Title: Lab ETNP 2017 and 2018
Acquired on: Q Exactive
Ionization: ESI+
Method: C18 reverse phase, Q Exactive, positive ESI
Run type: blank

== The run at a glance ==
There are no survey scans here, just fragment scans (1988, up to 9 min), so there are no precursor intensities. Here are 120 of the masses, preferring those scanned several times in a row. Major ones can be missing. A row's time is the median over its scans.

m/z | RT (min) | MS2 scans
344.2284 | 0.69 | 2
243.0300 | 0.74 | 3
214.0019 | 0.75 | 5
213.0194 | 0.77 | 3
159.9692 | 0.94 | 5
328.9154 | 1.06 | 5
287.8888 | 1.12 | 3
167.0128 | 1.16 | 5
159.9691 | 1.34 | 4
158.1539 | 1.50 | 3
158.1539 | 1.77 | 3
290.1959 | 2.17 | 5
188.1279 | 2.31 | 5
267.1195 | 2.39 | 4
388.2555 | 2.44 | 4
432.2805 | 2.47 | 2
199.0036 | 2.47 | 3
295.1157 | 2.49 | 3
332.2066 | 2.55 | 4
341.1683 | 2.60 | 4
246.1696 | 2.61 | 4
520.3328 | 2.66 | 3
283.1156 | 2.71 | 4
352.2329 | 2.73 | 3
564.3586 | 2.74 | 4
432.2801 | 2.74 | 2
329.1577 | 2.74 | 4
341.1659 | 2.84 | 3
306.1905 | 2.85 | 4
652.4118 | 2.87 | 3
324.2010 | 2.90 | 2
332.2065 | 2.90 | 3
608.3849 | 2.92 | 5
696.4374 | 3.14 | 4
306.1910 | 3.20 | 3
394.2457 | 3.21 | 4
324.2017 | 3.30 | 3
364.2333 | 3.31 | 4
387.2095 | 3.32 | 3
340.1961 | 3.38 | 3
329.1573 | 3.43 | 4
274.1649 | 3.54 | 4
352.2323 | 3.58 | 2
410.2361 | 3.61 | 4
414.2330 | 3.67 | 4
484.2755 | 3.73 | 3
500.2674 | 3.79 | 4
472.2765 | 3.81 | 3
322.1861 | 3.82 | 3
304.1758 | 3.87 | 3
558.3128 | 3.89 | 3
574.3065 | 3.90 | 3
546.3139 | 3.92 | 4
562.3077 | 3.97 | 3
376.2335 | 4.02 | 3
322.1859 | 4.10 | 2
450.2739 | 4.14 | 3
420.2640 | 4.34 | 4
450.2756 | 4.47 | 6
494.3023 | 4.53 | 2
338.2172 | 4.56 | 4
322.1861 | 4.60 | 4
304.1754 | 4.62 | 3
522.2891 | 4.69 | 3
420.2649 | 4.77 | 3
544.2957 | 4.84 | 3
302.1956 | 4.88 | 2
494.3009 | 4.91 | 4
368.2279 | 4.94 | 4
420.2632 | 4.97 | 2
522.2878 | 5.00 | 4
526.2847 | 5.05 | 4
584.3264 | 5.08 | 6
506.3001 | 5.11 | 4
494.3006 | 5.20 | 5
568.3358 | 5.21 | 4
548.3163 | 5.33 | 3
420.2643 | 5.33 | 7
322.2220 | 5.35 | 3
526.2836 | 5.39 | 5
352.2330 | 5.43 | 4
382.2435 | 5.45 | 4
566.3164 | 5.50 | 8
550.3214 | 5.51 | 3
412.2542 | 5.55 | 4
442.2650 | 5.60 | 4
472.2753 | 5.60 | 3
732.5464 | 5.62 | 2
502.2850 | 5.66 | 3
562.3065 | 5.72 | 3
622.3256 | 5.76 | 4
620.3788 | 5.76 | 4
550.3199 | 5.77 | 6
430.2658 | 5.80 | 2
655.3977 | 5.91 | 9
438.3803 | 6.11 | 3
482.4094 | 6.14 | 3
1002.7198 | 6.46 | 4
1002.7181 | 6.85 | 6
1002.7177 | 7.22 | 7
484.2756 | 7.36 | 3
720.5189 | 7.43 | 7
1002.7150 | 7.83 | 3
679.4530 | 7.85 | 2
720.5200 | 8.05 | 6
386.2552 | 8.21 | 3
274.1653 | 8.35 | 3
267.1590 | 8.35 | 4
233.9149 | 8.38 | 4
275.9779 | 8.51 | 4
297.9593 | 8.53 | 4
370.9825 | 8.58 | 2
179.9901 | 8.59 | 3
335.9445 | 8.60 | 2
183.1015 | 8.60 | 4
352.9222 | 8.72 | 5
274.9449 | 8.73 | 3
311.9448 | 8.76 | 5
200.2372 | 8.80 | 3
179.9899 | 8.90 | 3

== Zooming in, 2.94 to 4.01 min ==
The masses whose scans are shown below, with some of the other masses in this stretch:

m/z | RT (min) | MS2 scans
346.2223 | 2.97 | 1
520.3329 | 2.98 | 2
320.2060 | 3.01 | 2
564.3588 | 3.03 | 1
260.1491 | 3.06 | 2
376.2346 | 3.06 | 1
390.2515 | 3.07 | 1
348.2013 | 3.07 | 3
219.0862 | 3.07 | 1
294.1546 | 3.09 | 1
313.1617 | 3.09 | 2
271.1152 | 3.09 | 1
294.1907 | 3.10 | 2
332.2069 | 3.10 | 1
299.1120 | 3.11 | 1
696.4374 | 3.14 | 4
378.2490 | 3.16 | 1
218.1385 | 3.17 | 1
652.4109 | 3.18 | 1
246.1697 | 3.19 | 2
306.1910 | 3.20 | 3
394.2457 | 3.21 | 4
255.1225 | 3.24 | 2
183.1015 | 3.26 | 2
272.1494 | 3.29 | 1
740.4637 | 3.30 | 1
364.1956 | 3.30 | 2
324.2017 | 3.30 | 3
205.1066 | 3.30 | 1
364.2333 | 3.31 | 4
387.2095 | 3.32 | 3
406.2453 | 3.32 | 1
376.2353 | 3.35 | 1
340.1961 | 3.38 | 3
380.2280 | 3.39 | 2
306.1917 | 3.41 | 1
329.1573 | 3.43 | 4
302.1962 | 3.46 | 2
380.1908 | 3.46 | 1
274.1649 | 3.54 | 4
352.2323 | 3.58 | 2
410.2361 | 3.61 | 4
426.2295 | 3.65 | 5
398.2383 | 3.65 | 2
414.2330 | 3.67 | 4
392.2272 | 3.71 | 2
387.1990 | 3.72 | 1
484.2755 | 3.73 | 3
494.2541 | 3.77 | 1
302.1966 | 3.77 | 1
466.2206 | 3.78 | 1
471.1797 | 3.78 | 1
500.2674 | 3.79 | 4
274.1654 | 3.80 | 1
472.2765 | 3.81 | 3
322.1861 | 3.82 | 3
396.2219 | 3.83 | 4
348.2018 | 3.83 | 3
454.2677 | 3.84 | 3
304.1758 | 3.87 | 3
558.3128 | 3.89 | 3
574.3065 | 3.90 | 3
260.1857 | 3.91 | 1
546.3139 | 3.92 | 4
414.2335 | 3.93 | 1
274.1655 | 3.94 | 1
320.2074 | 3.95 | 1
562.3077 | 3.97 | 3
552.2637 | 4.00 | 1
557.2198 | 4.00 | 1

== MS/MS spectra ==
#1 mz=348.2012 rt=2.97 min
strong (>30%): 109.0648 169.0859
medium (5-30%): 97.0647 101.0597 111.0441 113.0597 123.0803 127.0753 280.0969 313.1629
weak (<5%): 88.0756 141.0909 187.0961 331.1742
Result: Ion C16H30NO7+, likely [M+NH4]+ of C16H26O7; structure open.
Assigned peaks:
- 97.0647 C6H9O+
- 101.0597 C5H9O2+
- 109.0648 C7H9O+
- 111.0441 C6H7O2+
- 113.0597 C6H9O2+
- 187.0961 C9H15O4+
- 331.1742 C16H27O7+ loss of NH3

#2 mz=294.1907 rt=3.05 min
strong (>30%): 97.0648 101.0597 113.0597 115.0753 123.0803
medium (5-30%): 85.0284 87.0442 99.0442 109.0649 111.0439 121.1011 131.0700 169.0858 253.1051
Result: Formula candidates: C13H28NO6+ 0.70. Top candidate: [M+NH4]+ of C13H24O6. Assuming C13H28NO6+: assigned ions: 115.0753 C6H11O2+, 113.0597 C6H9O2+, 111.0439 C6H7O2+, 109.0649 C7H9O+, 101.0597 C5H9O2+, 99.0442 C5H7O2+, 97.0648 C6H9O+, 87.0442 C4H7O2+, 85.0284 C4H5O2+. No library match.

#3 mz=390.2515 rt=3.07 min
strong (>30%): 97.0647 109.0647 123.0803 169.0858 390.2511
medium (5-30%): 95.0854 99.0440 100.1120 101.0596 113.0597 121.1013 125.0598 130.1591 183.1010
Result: Small ions: 130.1591 C8H20N+, 113.0597 C6H9O2+, 109.0647 C7H9O+, 101.0596 C5H9O2+, 100.1120 C6H14N+, 99.0440 C5H7O2+, 97.0647 C6H9O+, 95.0854 C7H11+. No formula scored well. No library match.

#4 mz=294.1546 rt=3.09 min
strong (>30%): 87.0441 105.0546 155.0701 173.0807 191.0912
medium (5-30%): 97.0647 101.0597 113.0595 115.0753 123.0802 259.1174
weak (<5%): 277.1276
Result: Tentatively 3R-[3R-(3R-Hydroxybutyryloxy)-butyryloxy)buteric acid, CC(O)CC(=O)OC(C)CC(=O)OC(C)CC(=O)O or a related isomer (C12H20O7, [M+NH4]+). Likely class: Carboxylic acids and derivatives.
Assigned peaks:
- 87.0441 C4H7O2+
- 97.0647 C6H9O+
- 101.0597 C5H9O2+
- 105.0546 C4H9O3+
- 113.0595 C6H9O2+
- 115.0753 C6H11O2+
- 155.0701 C8H11O3+
- 173.0807 C8H13O4+
- 191.0912 C8H15O5+
- 259.1174 C12H19O6+ loss of H2O + NH3
- 277.1276 C12H21O7+ loss of NH3
Ranked candidates for C12H20O7 [M+NH4]+:
- 3R-[3R-(3R-Hydroxybutyryloxy)-butyryloxy)buteric acid, CC(O)CC(=O)OC(C)CC(=O)OC(C)CC(=O)O 0.40
- other 0.60

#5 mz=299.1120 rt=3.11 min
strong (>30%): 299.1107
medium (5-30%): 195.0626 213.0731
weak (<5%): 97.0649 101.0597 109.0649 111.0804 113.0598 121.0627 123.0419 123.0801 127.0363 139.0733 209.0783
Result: Small ions: 113.0598 C6H9O2+, 111.0804 C7H11O+, 109.0649 C7H9O+, 101.0597 C5H9O2+, 97.0649 C6H9O+. No formula scored well. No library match.

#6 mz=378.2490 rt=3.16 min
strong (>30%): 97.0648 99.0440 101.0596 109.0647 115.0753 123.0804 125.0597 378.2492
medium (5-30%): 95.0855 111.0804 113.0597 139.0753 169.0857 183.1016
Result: Formula candidates: C18H36NO7+ 0.87. Assuming C18H36NO7+: fragment formulas: 183.1016 C10H15O3+, 115.0753 C6H11O2+, 113.0597 C6H9O2+, 111.0804 C7H11O+, 109.0647 C7H9O+, 101.0596 C5H9O2+, 99.0440 C5H7O2+, 97.0648 C6H9O+, 95.0855 C7H11+. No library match.

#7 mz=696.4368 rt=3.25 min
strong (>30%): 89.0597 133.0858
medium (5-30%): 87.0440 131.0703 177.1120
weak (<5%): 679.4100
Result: [M+NH4]+ of C30H62O16, probably HO-PEG15-OH, OCCOCCOCCOCCOCCOCCOCCOCCOCCOCCOCCOCCOCCOCCOCCO. Likely class: Organooxygen compounds.
Assigned peaks:
- 87.0440 C4H7O2+
- 89.0597 C4H9O2+
- 133.0858 C6H13O3+
- 177.1120 C8H17O4+
- 679.4100 C30H63O16+ loss of NH3
Ranked candidates for C30H62O16 [M+NH4]+:
- HO-PEG15-OH, OCCOCCOCCOCCOCCOCCOCCOCCOCCOCCOCCOCCOCCOCCOCCO 0.89
- other 0.11

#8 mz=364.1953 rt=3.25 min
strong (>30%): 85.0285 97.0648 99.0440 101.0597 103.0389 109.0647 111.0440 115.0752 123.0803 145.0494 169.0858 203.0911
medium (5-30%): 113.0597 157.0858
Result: Small ions: 157.0858 C8H13O3+, 145.0494 C6H9O4+, 115.0752 C6H11O2+, 113.0597 C6H9O2+, 111.0440 C6H7O2+, 109.0647 C7H9O+, 103.0389 C4H7O3+, 101.0597 C5H9O2+, 99.0440 C5H7O2+, 97.0648 C6H9O+, 85.0285 C4H5O2+. No formula scored well. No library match.

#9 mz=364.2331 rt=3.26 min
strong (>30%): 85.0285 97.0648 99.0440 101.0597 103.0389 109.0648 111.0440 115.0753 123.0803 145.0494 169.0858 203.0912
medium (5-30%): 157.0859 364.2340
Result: Ion C17H34NO7+, likely [M+NH4]+ of C17H30O7; structure open.
Assigned peaks:
- 85.0285 C4H5O2+
- 97.0648 C6H9O+
- 99.0440 C5H7O2+
- 101.0597 C5H9O2+
- 103.0389 C4H7O3+
- 109.0648 C7H9O+
- 111.0440 C6H7O2+
- 115.0753 C6H11O2+
- 145.0494 C6H9O4+
- 157.0859 C8H13O3+
- 203.0912 C9H15O5+
- 364.2340 C17H34NO7+ precursor

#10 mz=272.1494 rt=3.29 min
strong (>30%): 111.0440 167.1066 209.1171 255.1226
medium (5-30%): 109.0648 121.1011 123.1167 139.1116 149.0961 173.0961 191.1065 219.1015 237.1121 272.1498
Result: Ion C13H22NO5+, likely [M+NH4]+ of C13H18O5; structure open.
Assigned peaks:
- 109.0648 C7H9O+
- 111.0440 C6H7O2+
- 139.1116 C9H15O+
- 149.0961 C10H13O+
- 167.1066 C10H15O2+
- 173.0961 C12H13O+
- 191.1065 C12H15O2+
- 209.1171 C12H17O3+ loss of CH5NO2
- 219.1015 C13H15O3+ loss of 2 H2O + NH3
- 237.1121 C13H17O4+ loss of H2O + NH3
- 255.1226 C13H19O5+ loss of NH3
- 272.1498 C13H22NO5+ precursor

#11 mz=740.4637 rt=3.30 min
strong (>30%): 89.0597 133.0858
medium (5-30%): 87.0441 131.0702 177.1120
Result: [M+NH4]+ of C32H66O17, probably HO-PEG16-OH, OCCOCCOCCOCCOCCOCCOCCOCCOCCOCCOCCOCCOCCOCCOCCOCCO.
Assigned peaks:
- 87.0441 C4H7O2+
- 89.0597 C4H9O2+
- 133.0858 C6H13O3+
- 177.1120 C8H17O4+
Ranked candidates for C32H66O17 [M+NH4]+:
- HO-PEG16-OH, OCCOCCOCCOCCOCCOCCOCCOCCOCCOCCOCCOCCOCCOCCOCCOCCO 0.84
- other 0.16

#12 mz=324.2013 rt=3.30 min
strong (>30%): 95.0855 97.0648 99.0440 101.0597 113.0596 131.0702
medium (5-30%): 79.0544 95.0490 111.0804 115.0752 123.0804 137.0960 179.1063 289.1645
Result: Ion C14H30NO7+, likely [M+NH4]+ of C14H26O7; structure open.
Assigned peaks:
- 79.0544 C6H7+
- 95.0490 C6H7O+
- 95.0855 C7H11+
- 97.0648 C6H9O+
- 99.0440 C5H7O2+
- 101.0597 C5H9O2+
- 111.0804 C7H11O+
- 113.0596 C6H9O2+
- 115.0752 C6H11O2+
- 179.1063 C11H15O2+
- 289.1645 C14H25O6+ loss of H2O + NH3

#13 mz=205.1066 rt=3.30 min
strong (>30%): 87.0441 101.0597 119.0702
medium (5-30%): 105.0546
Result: Ion C9H17O5+, likely [M+H]+ of C9H16O5; structure open.
Assigned peaks:
- 87.0441 C4H7O2+
- 101.0597 C5H9O2+
- 105.0546 C4H9O3+
- 119.0702 C5H11O3+ loss of C4H6O2

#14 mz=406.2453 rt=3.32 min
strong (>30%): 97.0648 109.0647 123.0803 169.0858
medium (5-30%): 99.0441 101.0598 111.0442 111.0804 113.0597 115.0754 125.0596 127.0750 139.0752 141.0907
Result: Ion C19H36NO8+, likely [M+NH4]+ of C19H32O8; structure open.
Assigned peaks:
- 97.0648 C6H9O+
- 99.0441 C5H7O2+
- 101.0598 C5H9O2+
- 109.0647 C7H9O+
- 111.0442 C6H7O2+
- 111.0804 C7H11O+
- 113.0597 C6H9O2+
- 115.0754 C6H11O2+

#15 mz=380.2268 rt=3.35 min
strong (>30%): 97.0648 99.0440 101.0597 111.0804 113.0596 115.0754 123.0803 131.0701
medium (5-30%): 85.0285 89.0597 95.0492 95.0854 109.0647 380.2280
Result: Ion C17H34NO8+, likely [M+NH4]+ of C17H30O8; structure open.
Assigned peaks:
- 85.0285 C4H5O2+
- 89.0597 C4H9O2+
- 95.0492 C6H7O+
- 95.0854 C7H11+
- 97.0648 C6H9O+
- 99.0440 C5H7O2+
- 101.0597 C5H9O2+
- 109.0647 C7H9O+
- 111.0804 C7H11O+
- 113.0596 C6H9O2+
- 115.0754 C6H11O2+
- 380.2280 C17H34NO8+ precursor

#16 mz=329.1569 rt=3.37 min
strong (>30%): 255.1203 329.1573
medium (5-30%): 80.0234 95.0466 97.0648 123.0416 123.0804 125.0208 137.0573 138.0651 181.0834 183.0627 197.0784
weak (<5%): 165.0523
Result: Ion C14H26NaO7+, likely [M+Na]+ of C14H26O7; structure open.
Assigned peaks:
- 95.0466 C4H8NaO+
- 97.0648 C6H9O+
- 123.0416 C5H8NaO2+
- 125.0208 C4H6NaO3+
- 137.0573 C6H10NaO2+
- 165.0523 C7H10NaO3+
- 181.0834 C8H14NaO3+
- 183.0627 C7H12NaO4+
- 197.0784 C8H14NaO4+
- 255.1203 C11H20NaO5+ loss of C3H6O2
- 329.1573 C14H26NaO7+ precursor

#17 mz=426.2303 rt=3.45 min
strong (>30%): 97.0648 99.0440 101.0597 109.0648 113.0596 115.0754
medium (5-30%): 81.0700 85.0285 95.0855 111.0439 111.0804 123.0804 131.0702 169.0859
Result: Formula candidates: C22H36NO5S+ 0.75. Assuming C22H36NO5S+: fragments: 115.0754 C6H11O2+, 113.0596 C6H9O2+, 111.0804 C7H11O+, 111.0439 C6H7O2+, 109.0648 C7H9O+, 101.0597 C5H9O2+, 99.0440 C5H7O2+, 97.0648 C6H9O+, 95.0855 C7H11+, 85.0285 C4H5O2+, 81.0700 C6H9+. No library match.

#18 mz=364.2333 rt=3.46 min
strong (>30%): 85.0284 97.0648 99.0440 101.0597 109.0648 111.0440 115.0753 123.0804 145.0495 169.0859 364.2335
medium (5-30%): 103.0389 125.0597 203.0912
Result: Ion C17H34NO7+, likely [M+NH4]+ of C17H30O7; structure open.
Assigned peaks:
- 85.0284 C4H5O2+
- 97.0648 C6H9O+
- 99.0440 C5H7O2+
- 101.0597 C5H9O2+
- 103.0389 C4H7O3+
- 109.0648 C7H9O+
- 111.0440 C6H7O2+
- 115.0753 C6H11O2+
- 145.0495 C6H9O4+
- 203.0912 C9H15O5+
- 364.2335 C17H34NO7+ precursor

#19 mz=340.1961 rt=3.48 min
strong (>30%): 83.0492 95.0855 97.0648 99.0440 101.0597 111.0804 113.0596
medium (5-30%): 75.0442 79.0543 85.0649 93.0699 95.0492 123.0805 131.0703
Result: Tentative composition C14H30NO8+. This ion alone may not settle the call.
Assigned peaks:
- 75.0442 C3H7O2+
- 79.0543 C6H7+
- 83.0492 C5H7O+
- 85.0649 C5H9O+
- 93.0699 C7H9+
- 95.0492 C6H7O+
- 95.0855 C7H11+
- 97.0648 C6H9O+
- 99.0440 C5H7O2+
- 101.0597 C5H9O2+
- 111.0804 C7H11O+
- 113.0596 C6H9O2+

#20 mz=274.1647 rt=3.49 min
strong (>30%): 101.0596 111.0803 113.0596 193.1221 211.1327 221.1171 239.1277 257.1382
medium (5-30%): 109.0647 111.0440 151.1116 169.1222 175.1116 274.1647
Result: Ion C13H24NO5+, likely [M+NH4]+ of C13H20O5; structure open.
Assigned peaks:
- 101.0596 C5H9O2+
- 109.0647 C7H9O+
- 111.0440 C6H7O2+
- 111.0803 C7H11O+
- 113.0596 C6H9O2+
- 151.1116 C10H15O+
- 169.1222 C10H17O2+
- 175.1116 C12H15O+
- 193.1221 C12H17O2+
- 211.1327 C12H19O3+ loss of CH5NO2
- 221.1171 C13H17O3+ loss of 2 H2O + NH3
- 239.1277 C13H19O4+ loss of H2O + NH3
- 257.1382 C13H21O5+ loss of NH3
- 274.1647 C13H24NO5+ precursor
Ranked candidates for C13H20O5 [M+NH4]+:
- CC1CC(C)(C2OC(=O)C(C)C(O)C2C)OC1=O 0.34
- CC(=O)C1(C)CC2(O)CC(C)(C(C)=O)OC2(C)O1 0.08
- other 0.58

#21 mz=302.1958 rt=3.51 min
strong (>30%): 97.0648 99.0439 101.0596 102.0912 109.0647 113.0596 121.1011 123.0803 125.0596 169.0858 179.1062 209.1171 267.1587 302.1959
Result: Composition C15H28NO5+; not identified further.
Assigned peaks:
- 97.0648 C6H9O+
- 99.0439 C5H7O2+
- 101.0596 C5H9O2+
- 109.0647 C7H9O+
- 113.0596 C6H9O2+
- 209.1171 C12H17O3+
- 267.1587 C15H23O4+ loss of H2O + NH3
- 302.1959 C15H28NO5+ precursor

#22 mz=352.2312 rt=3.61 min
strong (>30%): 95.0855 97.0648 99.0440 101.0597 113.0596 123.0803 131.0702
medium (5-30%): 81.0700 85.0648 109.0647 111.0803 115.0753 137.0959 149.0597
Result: Ion C16H34NO7+, likely [M+NH4]+ of C16H30O7; structure open. Likely class: Organooxygen compounds.
Assigned peaks:
- 81.0700 C6H9+
- 85.0648 C5H9O+
- 95.0855 C7H11+
- 97.0648 C6H9O+
- 99.0440 C5H7O2+
- 101.0597 C5H9O2+
- 109.0647 C7H9O+
- 111.0803 C7H11O+
- 113.0596 C6H9O2+
- 115.0753 C6H11O2+
- 149.0597 C9H9O2+

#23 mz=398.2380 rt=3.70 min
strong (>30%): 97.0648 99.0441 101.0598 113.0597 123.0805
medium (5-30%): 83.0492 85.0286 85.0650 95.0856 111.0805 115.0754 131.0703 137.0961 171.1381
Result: Composition C17H36NO9+; not identified further. This ion alone may not settle the call.
Assigned peaks:
- 83.0492 C5H7O+
- 85.0286 C4H5O2+
- 85.0650 C5H9O+
- 95.0856 C7H11+
- 97.0648 C6H9O+
- 99.0441 C5H7O2+
- 101.0598 C5H9O2+
- 111.0805 C7H11O+
- 113.0597 C6H9O2+
- 115.0754 C6H11O2+
- 171.1381 C10H19O2+

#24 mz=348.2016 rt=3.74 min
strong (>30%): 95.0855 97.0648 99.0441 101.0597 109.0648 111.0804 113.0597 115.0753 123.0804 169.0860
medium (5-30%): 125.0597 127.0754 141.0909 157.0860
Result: Ion C16H30NO7+, likely [M+NH4]+ of C16H26O7; structure open.
Assigned peaks:
- 95.0855 C7H11+
- 97.0648 C6H9O+
- 99.0441 C5H7O2+
- 101.0597 C5H9O2+
- 109.0648 C7H9O+
- 111.0804 C7H11O+
- 113.0597 C6H9O2+
- 115.0753 C6H11O2+
- 157.0860 C8H13O3+

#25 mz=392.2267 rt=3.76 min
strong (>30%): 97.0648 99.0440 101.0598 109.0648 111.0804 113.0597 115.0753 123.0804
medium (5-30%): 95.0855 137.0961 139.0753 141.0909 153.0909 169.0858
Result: Tentative composition C18H34NO8+.
Assigned peaks:
- 95.0855 C7H11+
- 97.0648 C6H9O+
- 99.0440 C5H7O2+
- 101.0598 C5H9O2+
- 109.0648 C7H9O+
- 111.0804 C7H11O+
- 113.0597 C6H9O2+
- 115.0753 C6H11O2+

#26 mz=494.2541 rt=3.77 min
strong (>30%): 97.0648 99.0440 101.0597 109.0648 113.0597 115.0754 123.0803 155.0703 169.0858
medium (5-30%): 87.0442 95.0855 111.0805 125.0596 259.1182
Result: Formula candidates: C29H36NO6+ 0.84. Assuming C29H36NO6+: peaks explained: 259.1182 C12H19O6+, 155.0703 C8H11O3+, 115.0754 C6H11O2+, 113.0597 C6H9O2+, 111.0805 C7H11O+, 109.0648 C7H9O+, 101.0597 C5H9O2+, 99.0440 C5H7O2+, 97.0648 C6H9O+, 95.0855 C7H11+, 87.0442 C4H7O2+. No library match.

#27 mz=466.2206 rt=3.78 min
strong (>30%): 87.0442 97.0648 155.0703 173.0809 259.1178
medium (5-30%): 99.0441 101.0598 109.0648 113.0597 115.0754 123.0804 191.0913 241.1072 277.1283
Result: Small ions: 173.0809 C8H13O4+, 155.0703 C8H11O3+, 115.0754 C6H11O2+, 113.0597 C6H9O2+, 109.0648 C7H9O+, 101.0598 C5H9O2+, 99.0441 C5H7O2+, 97.0648 C6H9O+, 87.0442 C4H7O2+. Formula candidates: C20H37NO9P+ 0.37. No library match.

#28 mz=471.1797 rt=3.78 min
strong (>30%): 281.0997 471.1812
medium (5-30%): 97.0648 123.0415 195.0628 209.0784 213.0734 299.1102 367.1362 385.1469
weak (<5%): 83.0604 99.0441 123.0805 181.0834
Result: Small ions: 99.0441 C5H7O2+, 97.0648 C6H9O+, 83.0604 C4H7N2+. No formula scored well. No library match.

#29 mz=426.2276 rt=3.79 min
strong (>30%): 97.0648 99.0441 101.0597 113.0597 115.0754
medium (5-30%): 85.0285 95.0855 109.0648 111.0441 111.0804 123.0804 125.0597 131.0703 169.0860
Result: Formula candidates: C25H32NO5+ 0.90. Assuming C25H32NO5+: assigned ions: 115.0754 C6H11O2+, 113.0597 C6H9O2+, 111.0804 C7H11O+, 111.0441 C6H7O2+, 109.0648 C7H9O+, 101.0597 C5H9O2+, 99.0441 C5H7O2+, 97.0648 C6H9O+, 95.0855 C7H11+, 85.0285 C4H5O2+. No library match.

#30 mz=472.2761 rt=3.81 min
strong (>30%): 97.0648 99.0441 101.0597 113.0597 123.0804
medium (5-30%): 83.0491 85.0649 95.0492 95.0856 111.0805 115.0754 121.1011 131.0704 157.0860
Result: Formula candidates: C20H42NO11+ 0.59. Top candidate: [M+NH4]+ of C20H38O11. Assuming C20H42NO11+: fragment formulas: 157.0860 C8H13O3+, 115.0754 C6H11O2+, 113.0597 C6H9O2+, 111.0805 C7H11O+, 101.0597 C5H9O2+, 99.0441 C5H7O2+, 97.0648 C6H9O+, 95.0856 C7H11+, 95.0492 C6H7O+, 85.0649 C5H9O+, 83.0491 C5H7O+. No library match.

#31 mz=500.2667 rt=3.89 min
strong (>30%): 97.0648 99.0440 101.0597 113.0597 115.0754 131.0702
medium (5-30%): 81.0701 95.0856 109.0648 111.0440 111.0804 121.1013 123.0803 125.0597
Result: Small ions: 115.0754 C6H11O2+, 113.0597 C6H9O2+, 111.0804 C7H11O+, 111.0440 C6H7O2+, 109.0648 C7H9O+, 101.0597 C5H9O2+, 99.0440 C5H7O2+, 97.0648 C6H9O+, 95.0856 C7H11+, 81.0701 C6H9+. Formula candidates: C25H42NO7S+ 0.32. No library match.

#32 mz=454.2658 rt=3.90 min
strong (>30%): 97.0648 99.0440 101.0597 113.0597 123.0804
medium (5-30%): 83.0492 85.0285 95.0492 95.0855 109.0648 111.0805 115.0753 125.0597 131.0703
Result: Tentative composition C20H40NO10+.
Assigned peaks:
- 83.0492 C5H7O+
- 85.0285 C4H5O2+
- 95.0492 C6H7O+
- 95.0855 C7H11+
- 97.0648 C6H9O+
- 99.0440 C5H7O2+
- 101.0597 C5H9O2+
- 109.0648 C7H9O+
- 111.0805 C7H11O+
- 113.0597 C6H9O2+
- 115.0753 C6H11O2+

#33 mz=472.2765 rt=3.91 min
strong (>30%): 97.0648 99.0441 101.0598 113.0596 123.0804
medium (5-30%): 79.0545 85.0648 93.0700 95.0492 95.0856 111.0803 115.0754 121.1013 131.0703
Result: Small ions: 115.0754 C6H11O2+, 113.0596 C6H9O2+, 111.0803 C7H11O+, 101.0598 C5H9O2+, 99.0441 C5H7O2+, 97.0648 C6H9O+, 95.0856 C7H11+, 95.0492 C6H7O+, 93.0700 C7H9+, 85.0648 C5H9O+, 79.0545 C6H7+. Formula candidates: C20H42NO11+ 0.36. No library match.

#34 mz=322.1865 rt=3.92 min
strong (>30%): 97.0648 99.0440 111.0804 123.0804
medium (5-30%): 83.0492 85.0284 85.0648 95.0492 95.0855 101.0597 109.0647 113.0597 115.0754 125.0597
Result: Ion C14H28NO7+, likely [M+NH4]+ of C14H24O7; structure open.
Assigned peaks:
- 83.0492 C5H7O+
- 85.0284 C4H5O2+
- 85.0648 C5H9O+
- 95.0492 C6H7O+
- 95.0855 C7H11+
- 97.0648 C6H9O+
- 99.0440 C5H7O2+
- 101.0597 C5H9O2+
- 109.0647 C7H9O+
- 111.0804 C7H11O+
- 113.0597 C6H9O2+
- 115.0754 C6H11O2+

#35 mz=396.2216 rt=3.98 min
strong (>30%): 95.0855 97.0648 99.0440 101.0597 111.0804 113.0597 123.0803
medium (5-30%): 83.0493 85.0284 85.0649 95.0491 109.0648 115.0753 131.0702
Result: Small ions: 115.0753 C6H11O2+, 113.0597 C6H9O2+, 111.0804 C7H11O+, 109.0648 C7H9O+, 101.0597 C5H9O2+, 99.0440 C5H7O2+, 97.0648 C6H9O+, 95.0855 C7H11+, 95.0491 C6H7O+, 85.0649 C5H9O+, 85.0284 C4H5O2+, 83.0493 C5H7O+. Formula candidates: C17H34NO9+ 0.41. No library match.

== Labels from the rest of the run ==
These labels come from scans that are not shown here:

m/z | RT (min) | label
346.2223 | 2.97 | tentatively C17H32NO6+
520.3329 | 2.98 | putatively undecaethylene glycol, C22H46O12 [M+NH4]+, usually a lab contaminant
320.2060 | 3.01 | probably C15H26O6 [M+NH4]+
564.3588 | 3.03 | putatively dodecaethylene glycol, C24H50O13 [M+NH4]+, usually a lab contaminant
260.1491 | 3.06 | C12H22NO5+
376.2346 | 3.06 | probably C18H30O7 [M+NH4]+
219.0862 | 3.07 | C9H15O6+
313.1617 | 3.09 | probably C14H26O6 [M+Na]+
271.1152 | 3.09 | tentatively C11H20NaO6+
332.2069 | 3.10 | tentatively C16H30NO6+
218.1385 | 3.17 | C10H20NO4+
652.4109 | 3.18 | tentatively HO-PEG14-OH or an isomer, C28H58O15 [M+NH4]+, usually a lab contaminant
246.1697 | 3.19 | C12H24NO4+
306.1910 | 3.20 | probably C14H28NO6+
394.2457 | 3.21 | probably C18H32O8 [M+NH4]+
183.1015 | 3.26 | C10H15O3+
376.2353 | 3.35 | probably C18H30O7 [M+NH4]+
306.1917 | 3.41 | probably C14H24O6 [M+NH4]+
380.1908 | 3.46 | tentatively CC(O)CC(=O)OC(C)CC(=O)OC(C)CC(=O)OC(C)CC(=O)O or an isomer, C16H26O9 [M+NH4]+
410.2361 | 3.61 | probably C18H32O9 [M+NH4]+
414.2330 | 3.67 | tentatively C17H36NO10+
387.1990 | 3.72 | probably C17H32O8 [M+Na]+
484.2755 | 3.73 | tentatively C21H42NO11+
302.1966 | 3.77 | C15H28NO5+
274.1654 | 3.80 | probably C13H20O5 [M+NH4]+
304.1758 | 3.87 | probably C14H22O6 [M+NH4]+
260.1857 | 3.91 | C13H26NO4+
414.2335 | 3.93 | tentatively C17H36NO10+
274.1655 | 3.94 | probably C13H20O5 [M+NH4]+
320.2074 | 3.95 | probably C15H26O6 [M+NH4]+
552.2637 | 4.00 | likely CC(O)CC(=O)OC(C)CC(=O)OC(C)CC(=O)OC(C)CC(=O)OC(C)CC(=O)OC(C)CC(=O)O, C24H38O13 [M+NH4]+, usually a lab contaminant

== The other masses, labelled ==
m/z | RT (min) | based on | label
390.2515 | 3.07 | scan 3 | unknown
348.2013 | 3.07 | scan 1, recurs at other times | probably C16H26O7 [M+NH4]+ (perhaps background, or a peak's tail)
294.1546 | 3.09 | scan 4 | tentatively 3R-[3R-(3R-Hydroxybutyryloxy)-butyryloxy)buteric acid or an isomer, C12H20O7 [M+NH4]+
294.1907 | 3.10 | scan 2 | unknown
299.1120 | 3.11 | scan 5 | unknown
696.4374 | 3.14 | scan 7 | likely HO-PEG15-OH, C30H62O16 [M+NH4]+, usually a lab contaminant
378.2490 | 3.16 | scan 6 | unknown
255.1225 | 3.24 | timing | probably [M+H]+ of the molecule that gives 272.1494 (C13H18O5)
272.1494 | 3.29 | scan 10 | probably C13H18O5 [M+NH4]+
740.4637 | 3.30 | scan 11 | likely HO-PEG16-OH, C32H66O17 [M+NH4]+, usually a lab contaminant
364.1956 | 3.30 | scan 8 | unknown
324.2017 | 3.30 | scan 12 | probably C14H26O7 [M+NH4]+
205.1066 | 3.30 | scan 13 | probably C9H16O5 [M+H]+
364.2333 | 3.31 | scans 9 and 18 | probably C17H30O7 [M+NH4]+
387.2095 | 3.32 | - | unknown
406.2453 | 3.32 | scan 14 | probably C19H32O8 [M+NH4]+
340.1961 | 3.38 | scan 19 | tentatively C14H30NO8+
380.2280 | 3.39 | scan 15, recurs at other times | probably C17H30O8 [M+NH4]+ (perhaps background, or a peak's tail)
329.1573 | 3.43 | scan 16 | probably C14H26O7 [M+Na]+
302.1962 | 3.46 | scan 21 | C15H28NO5+
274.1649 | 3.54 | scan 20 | probably C13H20O5 [M+NH4]+
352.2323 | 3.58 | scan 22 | probably C16H30O7 [M+NH4]+
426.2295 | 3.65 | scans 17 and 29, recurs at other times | unknown (perhaps background, or a peak's tail)
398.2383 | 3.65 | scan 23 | probably C17H36NO9+
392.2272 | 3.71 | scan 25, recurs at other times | tentatively C18H34NO8+ (perhaps background, or a peak's tail)
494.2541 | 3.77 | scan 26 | unknown
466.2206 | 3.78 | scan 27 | unknown
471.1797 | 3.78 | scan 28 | unknown
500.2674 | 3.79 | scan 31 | unknown
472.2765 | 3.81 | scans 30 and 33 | unknown
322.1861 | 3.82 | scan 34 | probably C14H24O7 [M+NH4]+
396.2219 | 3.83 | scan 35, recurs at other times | unknown (perhaps background, or a peak's tail)
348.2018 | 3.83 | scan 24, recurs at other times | probably C16H26O7 [M+NH4]+ (perhaps background, or a peak's tail)
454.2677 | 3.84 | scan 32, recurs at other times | tentatively C20H40NO10+ (perhaps background, or a peak's tail)
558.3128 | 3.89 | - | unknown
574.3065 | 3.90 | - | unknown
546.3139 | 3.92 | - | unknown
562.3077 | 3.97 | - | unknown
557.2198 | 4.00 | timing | probably [M+Na]+ of the molecule that gives 552.2637 (C24H38O13), usually a lab contaminant

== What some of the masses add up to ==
- At 3.29 min, 2 masses probably come from one molecule, C13H18O5: 272.1494 [M+NH4]+ and 255.1225 [M+H]+.
- At 4.00 min, 2 masses probably come from one molecule, likely CC(O)CC(=O)OC(C)CC(=O)OC(C)CC(=O)OC(C)CC(=O)OC(C)CC(=O)OC(C)CC(=O)O (C24H38O13), usually a lab contaminant: 552.2637 [M+NH4]+ and 557.2198 [M+Na]+.